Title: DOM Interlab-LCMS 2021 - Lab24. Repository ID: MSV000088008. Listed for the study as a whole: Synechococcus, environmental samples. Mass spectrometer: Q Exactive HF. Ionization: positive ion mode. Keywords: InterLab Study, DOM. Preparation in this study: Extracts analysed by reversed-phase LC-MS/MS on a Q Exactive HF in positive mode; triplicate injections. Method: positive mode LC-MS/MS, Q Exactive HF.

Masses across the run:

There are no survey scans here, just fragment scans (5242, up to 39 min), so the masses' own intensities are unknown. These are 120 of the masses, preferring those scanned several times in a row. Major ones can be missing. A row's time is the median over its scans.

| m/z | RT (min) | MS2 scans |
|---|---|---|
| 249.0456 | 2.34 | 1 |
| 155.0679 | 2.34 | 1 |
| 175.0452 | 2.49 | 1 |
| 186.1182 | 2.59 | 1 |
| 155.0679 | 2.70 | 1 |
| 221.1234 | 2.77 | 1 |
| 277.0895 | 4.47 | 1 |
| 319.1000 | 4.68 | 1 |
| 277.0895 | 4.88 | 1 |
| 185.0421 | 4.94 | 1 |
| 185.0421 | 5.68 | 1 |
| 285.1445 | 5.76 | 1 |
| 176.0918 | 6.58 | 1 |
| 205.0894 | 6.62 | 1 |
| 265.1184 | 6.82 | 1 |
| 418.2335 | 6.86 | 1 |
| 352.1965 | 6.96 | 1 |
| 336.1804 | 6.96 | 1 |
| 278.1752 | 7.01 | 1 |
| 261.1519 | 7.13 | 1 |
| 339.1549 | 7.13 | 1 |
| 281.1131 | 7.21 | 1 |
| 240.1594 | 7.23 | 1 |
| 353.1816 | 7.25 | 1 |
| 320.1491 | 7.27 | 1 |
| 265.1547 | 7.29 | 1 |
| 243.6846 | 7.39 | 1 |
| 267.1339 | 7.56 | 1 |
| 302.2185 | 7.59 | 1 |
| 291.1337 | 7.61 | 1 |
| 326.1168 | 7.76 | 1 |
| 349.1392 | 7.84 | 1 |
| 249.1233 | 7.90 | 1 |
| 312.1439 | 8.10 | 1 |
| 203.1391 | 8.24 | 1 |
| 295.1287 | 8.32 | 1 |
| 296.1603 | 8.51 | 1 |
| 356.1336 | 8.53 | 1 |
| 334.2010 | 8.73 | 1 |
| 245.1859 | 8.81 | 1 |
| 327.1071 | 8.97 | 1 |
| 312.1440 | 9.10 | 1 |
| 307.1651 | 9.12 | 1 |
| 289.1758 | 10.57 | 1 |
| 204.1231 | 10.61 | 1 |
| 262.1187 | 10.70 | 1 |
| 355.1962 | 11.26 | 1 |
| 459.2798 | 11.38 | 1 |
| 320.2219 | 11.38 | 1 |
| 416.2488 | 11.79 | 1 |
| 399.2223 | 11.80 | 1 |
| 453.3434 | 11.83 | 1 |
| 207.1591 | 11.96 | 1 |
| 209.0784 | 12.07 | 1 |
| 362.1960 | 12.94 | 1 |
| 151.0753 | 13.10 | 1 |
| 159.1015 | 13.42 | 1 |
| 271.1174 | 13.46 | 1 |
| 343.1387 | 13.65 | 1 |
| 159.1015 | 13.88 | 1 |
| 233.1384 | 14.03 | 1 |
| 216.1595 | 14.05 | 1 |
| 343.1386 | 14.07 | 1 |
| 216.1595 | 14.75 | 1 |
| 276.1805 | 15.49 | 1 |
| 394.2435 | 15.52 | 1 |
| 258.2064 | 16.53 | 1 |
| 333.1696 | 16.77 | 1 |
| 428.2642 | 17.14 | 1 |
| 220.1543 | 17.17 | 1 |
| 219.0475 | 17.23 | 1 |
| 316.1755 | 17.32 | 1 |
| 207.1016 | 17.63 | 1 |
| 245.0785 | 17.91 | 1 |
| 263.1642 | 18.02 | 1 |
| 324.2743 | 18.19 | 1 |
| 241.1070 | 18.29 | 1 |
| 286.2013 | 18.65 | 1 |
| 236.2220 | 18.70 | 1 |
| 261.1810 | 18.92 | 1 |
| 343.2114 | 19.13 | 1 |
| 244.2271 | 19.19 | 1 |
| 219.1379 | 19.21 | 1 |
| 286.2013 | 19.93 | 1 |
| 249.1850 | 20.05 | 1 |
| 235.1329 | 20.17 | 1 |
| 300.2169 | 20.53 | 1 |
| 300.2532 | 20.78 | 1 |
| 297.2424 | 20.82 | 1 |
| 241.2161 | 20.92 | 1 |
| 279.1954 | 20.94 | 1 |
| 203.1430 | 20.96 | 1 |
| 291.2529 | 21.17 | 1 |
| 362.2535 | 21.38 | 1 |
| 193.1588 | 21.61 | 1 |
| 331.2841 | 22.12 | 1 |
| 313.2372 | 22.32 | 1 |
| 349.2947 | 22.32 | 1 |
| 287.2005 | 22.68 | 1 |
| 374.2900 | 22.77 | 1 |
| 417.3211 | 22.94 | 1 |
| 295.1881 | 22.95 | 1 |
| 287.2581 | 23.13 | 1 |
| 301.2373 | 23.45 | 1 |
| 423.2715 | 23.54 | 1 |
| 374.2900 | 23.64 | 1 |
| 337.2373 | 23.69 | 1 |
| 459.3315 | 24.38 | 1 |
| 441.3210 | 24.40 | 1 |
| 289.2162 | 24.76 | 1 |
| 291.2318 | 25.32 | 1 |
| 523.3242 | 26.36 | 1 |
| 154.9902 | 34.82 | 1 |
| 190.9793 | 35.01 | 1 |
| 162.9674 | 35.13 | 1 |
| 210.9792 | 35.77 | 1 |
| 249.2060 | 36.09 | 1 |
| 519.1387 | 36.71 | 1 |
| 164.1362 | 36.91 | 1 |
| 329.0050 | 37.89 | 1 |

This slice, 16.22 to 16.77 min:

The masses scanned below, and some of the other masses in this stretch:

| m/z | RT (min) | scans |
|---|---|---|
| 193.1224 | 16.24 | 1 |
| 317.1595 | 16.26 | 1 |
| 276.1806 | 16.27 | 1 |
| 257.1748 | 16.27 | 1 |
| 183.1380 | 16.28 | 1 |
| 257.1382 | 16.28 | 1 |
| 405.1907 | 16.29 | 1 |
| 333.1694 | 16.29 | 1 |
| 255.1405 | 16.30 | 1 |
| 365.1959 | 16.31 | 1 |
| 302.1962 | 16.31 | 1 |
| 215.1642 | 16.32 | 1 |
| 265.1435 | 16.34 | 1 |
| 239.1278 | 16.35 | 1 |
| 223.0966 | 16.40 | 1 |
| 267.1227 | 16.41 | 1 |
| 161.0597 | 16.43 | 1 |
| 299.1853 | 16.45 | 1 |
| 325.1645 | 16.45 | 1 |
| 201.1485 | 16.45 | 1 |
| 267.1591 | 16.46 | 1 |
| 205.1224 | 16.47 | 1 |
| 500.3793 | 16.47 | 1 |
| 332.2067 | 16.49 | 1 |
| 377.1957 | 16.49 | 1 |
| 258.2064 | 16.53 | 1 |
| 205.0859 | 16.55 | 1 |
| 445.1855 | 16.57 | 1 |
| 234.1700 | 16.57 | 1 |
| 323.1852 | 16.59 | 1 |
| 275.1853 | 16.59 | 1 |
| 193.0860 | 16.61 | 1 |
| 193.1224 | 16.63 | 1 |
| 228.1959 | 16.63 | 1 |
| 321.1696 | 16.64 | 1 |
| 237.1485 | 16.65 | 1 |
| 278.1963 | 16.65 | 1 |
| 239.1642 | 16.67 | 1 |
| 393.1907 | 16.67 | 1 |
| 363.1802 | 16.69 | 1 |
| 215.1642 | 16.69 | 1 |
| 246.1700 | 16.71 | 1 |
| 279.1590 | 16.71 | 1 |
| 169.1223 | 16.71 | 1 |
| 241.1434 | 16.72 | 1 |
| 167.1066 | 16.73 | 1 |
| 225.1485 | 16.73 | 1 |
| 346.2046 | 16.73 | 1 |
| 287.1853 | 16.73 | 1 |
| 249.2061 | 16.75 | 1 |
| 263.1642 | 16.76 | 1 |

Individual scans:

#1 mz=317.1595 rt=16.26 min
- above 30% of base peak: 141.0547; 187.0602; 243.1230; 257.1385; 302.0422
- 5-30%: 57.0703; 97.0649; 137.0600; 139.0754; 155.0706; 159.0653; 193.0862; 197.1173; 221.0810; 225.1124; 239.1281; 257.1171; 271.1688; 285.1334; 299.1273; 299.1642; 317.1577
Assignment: Precursor loses CH4O to 285.1334, C2H4O2 to 257.1385. C15H25O7+; most likely C15H24O7 as [M+H]+. No structure assigned.

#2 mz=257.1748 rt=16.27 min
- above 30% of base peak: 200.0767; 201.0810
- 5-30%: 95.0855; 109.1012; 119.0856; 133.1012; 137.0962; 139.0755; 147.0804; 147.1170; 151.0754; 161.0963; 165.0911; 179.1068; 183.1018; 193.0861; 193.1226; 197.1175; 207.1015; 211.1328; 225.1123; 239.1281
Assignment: Best ion formula, uncertain: C14H25O4+.

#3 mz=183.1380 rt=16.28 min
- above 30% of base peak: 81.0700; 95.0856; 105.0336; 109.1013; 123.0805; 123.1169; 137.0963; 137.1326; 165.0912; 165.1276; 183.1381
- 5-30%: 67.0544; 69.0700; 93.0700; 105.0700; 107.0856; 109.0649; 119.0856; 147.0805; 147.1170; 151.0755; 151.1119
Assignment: Precursor loses H2O to 165.1276, CH2O2 to 137.1326, C2H6O to 137.0963, C2H4O2 to 123.1169. C11H19O2+; most likely C11H18O2 as [M+H]+. No structure assigned.

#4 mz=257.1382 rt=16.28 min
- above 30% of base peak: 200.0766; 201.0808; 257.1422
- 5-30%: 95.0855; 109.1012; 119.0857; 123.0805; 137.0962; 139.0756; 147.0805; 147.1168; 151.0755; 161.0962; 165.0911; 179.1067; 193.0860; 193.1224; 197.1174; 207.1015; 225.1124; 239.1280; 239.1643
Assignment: Precursor loses CH4O to 225.1124, C2H4O2 to 197.1174, CH2O2 + H2O to 193.1224. Small ions: 165.0911 C10H13O2+, 147.1168 C11H15+, 139.0756 C8H11O2+, 137.0962 C9H13O+, 119.0857 C9H11+. No confident formula. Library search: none.

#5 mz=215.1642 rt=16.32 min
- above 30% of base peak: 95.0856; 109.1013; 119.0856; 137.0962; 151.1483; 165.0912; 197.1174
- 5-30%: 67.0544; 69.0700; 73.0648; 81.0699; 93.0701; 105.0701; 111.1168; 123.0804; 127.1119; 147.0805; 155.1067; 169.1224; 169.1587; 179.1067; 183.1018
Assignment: Precursor loses C2H6O to 169.1224, CH2O2 + H2O to 151.1483. C12H23O3+; most likely C12H22O3 as [M+H]+. No structure assigned.

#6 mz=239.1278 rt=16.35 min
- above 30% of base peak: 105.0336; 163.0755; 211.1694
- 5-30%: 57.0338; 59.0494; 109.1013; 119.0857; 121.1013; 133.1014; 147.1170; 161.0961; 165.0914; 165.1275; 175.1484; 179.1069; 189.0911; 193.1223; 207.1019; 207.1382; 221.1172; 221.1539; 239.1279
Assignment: Precursor loses H2O to 221.1172, CH4O to 207.1019, C2H4O2 to 179.1069, C2H2O3 to 165.1275. C13H19O4+; most likely C13H18O4 as [M+H]+. No structure assigned.

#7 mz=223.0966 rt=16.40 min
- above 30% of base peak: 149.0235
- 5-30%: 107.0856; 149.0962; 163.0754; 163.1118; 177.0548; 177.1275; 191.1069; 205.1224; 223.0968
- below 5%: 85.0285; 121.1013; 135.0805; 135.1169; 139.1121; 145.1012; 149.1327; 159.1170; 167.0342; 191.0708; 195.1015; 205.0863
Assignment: Precursor loses C2H6O to 177.0548. [M+H]+ of C12H14O4; a weak lead is Diethyl phthalate, CCOC(=O)c1ccccc1C(=O)OCC or something close to it.
Structure candidates for C12H14O4 [M+H]+, most likely first: Diethyl phthalate, CCOC(=O)c1ccccc1C(=O)OCC (0.23) | none of these (0.77)

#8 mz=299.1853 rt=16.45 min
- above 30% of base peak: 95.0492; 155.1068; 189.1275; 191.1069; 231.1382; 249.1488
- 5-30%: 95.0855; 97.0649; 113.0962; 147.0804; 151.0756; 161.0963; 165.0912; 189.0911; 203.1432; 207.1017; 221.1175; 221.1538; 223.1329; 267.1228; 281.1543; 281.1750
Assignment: The ion is C16H27O5+.

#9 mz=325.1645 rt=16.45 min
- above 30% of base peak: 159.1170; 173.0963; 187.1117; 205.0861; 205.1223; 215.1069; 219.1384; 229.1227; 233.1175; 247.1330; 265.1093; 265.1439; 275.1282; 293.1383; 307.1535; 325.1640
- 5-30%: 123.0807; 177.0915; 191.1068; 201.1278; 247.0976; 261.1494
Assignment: C17H25O6+; most likely C17H24O6 as [M+H]+. No structure assigned.

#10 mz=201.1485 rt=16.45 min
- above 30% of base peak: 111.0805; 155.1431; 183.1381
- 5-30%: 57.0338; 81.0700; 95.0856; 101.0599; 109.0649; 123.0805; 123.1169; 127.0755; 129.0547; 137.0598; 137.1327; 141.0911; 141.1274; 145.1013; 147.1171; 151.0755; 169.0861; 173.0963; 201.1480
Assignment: C11H21O3+; most likely C11H20O3 as [M+H]+. No structure assigned.

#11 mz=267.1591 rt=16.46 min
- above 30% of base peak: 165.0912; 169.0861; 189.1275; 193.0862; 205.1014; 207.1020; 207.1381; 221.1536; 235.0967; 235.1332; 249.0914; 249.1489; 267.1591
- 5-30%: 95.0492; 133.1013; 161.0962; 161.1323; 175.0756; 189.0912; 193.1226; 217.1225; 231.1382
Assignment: The ion is C15H23O4+.

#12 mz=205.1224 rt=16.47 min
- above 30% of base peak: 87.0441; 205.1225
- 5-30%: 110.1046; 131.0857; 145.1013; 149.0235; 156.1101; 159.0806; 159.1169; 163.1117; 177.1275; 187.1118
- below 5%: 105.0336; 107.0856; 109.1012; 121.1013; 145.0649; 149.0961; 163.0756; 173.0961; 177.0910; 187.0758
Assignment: The ion is C13H17O2+.

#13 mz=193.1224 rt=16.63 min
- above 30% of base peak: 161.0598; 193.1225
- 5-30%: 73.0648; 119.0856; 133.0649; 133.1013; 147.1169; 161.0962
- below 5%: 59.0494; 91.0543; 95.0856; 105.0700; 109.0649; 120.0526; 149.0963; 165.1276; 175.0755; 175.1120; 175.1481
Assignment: Precursor loses CH4O to 161.0962. The ion is C12H17O2+. This ion alone may not settle the call. Some main peaks are unassigned, so the spectrum may be mixed.

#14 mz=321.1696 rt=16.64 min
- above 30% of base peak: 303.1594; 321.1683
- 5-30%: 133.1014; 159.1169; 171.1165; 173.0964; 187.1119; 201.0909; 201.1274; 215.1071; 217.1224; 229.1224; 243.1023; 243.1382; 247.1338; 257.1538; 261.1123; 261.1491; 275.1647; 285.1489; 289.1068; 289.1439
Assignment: Precursor loses H2O to 303.1594, CH4O to 289.1439, CH2O2 to 275.1647, C2H4O2 to 261.1491. Best ion formula, uncertain: C18H25O5+. This scan alone may not settle the call.

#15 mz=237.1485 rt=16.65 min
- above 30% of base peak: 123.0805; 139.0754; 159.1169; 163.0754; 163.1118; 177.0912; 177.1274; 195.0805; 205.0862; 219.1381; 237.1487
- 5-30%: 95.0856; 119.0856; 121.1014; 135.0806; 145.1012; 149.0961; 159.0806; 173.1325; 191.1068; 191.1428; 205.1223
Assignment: Precursor loses H2O to 219.1381, CH4O to 205.1223, CH2O2 to 191.1428, C2H4O2 to 177.1274. The ion is C14H21O3+.

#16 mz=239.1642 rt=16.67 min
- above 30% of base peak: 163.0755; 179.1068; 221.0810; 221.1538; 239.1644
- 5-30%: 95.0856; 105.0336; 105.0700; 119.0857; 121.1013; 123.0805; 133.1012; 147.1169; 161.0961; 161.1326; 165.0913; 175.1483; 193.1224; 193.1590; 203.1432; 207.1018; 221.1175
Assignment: Precursor loses H2O to 221.1538, 2 H2O to 203.1432, CH2O2 to 193.1590, CH2O2 + H2O to 175.1483. C14H23O3+; most likely C14H22O3 as [M+H]+. No structure assigned.

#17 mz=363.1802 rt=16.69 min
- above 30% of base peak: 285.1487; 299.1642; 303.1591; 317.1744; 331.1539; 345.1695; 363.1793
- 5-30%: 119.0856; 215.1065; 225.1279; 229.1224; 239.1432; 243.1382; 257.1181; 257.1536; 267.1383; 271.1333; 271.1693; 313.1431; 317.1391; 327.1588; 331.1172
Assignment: C20H27O6+; most likely C20H26O6 as [M+H]+. No structure assigned.

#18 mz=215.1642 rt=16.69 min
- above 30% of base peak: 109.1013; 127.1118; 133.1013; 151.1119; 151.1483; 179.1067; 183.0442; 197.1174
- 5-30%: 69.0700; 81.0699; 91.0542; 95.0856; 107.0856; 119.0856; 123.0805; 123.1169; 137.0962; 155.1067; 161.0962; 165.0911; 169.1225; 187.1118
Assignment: Precursor loses C2H6O to 169.1225, CH2O2 + H2O to 151.1483. C12H23O3+; most likely C12H22O3 as [M+H]+. No structure assigned.

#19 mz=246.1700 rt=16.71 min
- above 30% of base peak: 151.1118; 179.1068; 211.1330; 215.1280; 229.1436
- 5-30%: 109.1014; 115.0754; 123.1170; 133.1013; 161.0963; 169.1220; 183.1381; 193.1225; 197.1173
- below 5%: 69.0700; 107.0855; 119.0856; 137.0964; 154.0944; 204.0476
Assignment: The ion is C12H24NO4+.

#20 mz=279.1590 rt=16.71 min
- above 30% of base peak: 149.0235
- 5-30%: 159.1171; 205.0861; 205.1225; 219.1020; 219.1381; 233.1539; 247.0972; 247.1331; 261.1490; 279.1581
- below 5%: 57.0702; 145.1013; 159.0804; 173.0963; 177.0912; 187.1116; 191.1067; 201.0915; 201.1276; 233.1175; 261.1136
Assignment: C16H23O4+; most likely C16H22O4 as [M+H]+. No structure assigned.
Structure candidates for C16H22O4 [M+H]+, most likely first: Dibutyl phthalate, CCCCOC(=O)c1ccccc1C(=O)OCCCC (0.10) | MEHP, CCCCC(CC)COC(=O)c1ccccc1C(=O)O (0.04) | Diisobutyl phthalate, CC(C)COC(=O)c1ccccc1C(=O)OCC(C)C (0.04) | none of these (0.82)

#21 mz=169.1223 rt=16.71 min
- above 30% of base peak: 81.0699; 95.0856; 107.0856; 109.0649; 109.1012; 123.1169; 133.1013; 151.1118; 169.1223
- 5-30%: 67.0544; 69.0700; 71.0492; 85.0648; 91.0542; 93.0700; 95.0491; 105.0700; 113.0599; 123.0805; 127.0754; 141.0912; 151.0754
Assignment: The ion is C10H17O2+.

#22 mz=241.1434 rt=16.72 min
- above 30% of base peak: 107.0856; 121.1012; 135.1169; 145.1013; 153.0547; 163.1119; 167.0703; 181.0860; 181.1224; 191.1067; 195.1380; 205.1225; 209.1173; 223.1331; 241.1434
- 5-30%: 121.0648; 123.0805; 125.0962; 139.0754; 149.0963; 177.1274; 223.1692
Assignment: C13H21O4+; most likely C13H20O4 as [M+H]+. No structure assigned.

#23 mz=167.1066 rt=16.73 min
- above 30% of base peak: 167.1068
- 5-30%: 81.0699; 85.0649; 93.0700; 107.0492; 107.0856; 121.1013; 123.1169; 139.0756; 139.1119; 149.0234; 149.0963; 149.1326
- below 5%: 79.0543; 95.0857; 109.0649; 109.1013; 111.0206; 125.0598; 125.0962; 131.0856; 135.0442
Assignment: The ion is C10H15O2+.

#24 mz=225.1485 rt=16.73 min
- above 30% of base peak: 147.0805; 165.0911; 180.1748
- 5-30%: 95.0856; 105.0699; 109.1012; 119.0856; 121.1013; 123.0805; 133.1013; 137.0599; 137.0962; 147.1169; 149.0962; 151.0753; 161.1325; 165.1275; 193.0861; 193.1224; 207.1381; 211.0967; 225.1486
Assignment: Precursor loses H2O to 207.1381, CH4O to 193.1224, C2H4O2 to 165.1275, CH2O2 + H2O to 161.1325. C13H21O3+; most likely C13H20O3 as [M+H]+. No structure assigned.

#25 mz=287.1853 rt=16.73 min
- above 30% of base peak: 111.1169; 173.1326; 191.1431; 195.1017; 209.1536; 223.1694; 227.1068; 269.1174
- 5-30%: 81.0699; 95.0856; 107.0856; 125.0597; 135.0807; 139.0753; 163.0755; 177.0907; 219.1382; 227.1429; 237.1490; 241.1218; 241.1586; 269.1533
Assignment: Precursor loses CH2O2 + H2O to 223.1694. C15H27O5+; most likely C15H26O5 as [M+H]+. No structure assigned.

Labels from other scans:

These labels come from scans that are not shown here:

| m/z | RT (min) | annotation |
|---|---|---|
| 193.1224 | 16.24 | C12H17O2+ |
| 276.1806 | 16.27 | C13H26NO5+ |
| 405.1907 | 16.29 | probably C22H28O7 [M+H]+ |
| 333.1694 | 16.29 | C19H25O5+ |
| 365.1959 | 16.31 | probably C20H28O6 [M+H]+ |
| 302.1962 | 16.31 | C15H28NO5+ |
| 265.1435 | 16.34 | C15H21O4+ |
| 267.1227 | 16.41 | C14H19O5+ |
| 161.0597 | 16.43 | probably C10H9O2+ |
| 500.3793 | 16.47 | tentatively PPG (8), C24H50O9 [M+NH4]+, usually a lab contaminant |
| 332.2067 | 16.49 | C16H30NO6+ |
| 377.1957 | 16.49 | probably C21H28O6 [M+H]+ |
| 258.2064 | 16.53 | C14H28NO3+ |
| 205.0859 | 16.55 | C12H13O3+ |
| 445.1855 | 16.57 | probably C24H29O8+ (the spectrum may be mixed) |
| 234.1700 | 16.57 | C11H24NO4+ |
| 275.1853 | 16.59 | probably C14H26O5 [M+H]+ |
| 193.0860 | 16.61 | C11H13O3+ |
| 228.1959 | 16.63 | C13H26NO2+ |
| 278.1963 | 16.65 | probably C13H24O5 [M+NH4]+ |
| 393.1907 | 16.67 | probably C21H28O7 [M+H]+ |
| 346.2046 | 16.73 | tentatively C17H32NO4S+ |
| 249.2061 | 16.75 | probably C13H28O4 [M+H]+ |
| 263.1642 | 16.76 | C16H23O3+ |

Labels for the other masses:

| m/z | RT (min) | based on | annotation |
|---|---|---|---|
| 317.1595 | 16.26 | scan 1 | probably C15H24O7 [M+H]+ |
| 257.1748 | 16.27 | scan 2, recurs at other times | tentatively C14H25O4+ (perhaps background, or a peak's tail) |
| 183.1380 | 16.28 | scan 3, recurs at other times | probably C11H18O2 [M+H]+ (perhaps background, or a peak's tail) |
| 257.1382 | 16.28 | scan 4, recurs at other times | unlabelled (perhaps background, or a peak's tail) |
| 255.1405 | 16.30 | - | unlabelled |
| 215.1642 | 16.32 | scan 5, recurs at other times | probably C12H22O3 [M+H]+ (perhaps background, or a peak's tail) |
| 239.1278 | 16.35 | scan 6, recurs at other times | probably C13H18O4 [M+H]+ (perhaps background, or a peak's tail) |
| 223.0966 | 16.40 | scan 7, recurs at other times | tentatively Diethyl phthalate or an isomer, C12H14O4 [M+H]+, usually a lab contaminant (perhaps background, or a peak's tail) |
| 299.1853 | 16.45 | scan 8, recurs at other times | C16H27O5+ (perhaps background, or a peak's tail) |
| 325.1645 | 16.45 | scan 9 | probably C17H24O6 [M+H]+ |
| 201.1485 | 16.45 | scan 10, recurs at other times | probably C11H20O3 [M+H]+ (perhaps background, or a peak's tail) |
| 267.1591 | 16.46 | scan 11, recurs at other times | C15H23O4+ (perhaps background, or a peak's tail) |
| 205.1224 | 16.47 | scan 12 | C13H17O2+ |
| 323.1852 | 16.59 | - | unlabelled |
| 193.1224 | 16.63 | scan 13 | probably C12H17O2+ (the spectrum may be mixed) |
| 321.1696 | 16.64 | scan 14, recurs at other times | tentatively C18H25O5+ (perhaps background, or a peak's tail) |
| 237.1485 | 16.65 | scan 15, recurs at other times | C14H21O3+ (perhaps background, or a peak's tail) |
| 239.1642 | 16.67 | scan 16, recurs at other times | probably C14H22O3 [M+H]+ (perhaps background, or a peak's tail) |
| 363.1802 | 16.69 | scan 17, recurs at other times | probably C20H26O6 [M+H]+ (perhaps background, or a peak's tail) |
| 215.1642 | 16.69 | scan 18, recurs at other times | probably C12H22O3 [M+H]+ (perhaps background, or a peak's tail) |
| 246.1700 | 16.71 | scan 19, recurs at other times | C12H24NO4+ (perhaps background, or a peak's tail) |
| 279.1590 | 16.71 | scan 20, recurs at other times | probably C16H22O4 [M+H]+ (perhaps background, or a peak's tail) |
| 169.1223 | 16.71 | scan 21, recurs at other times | C10H17O2+ (perhaps background, or a peak's tail) |
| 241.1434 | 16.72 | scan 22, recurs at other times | probably C13H20O4 [M+H]+ (perhaps background, or a peak's tail) |
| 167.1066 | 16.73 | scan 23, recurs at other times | C10H15O2+ (perhaps background, or a peak's tail) |
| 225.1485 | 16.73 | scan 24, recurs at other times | probably C13H20O3 [M+H]+ (perhaps background, or a peak's tail) |
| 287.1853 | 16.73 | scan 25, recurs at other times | probably C15H26O5 [M+H]+ (perhaps background, or a peak's tail) |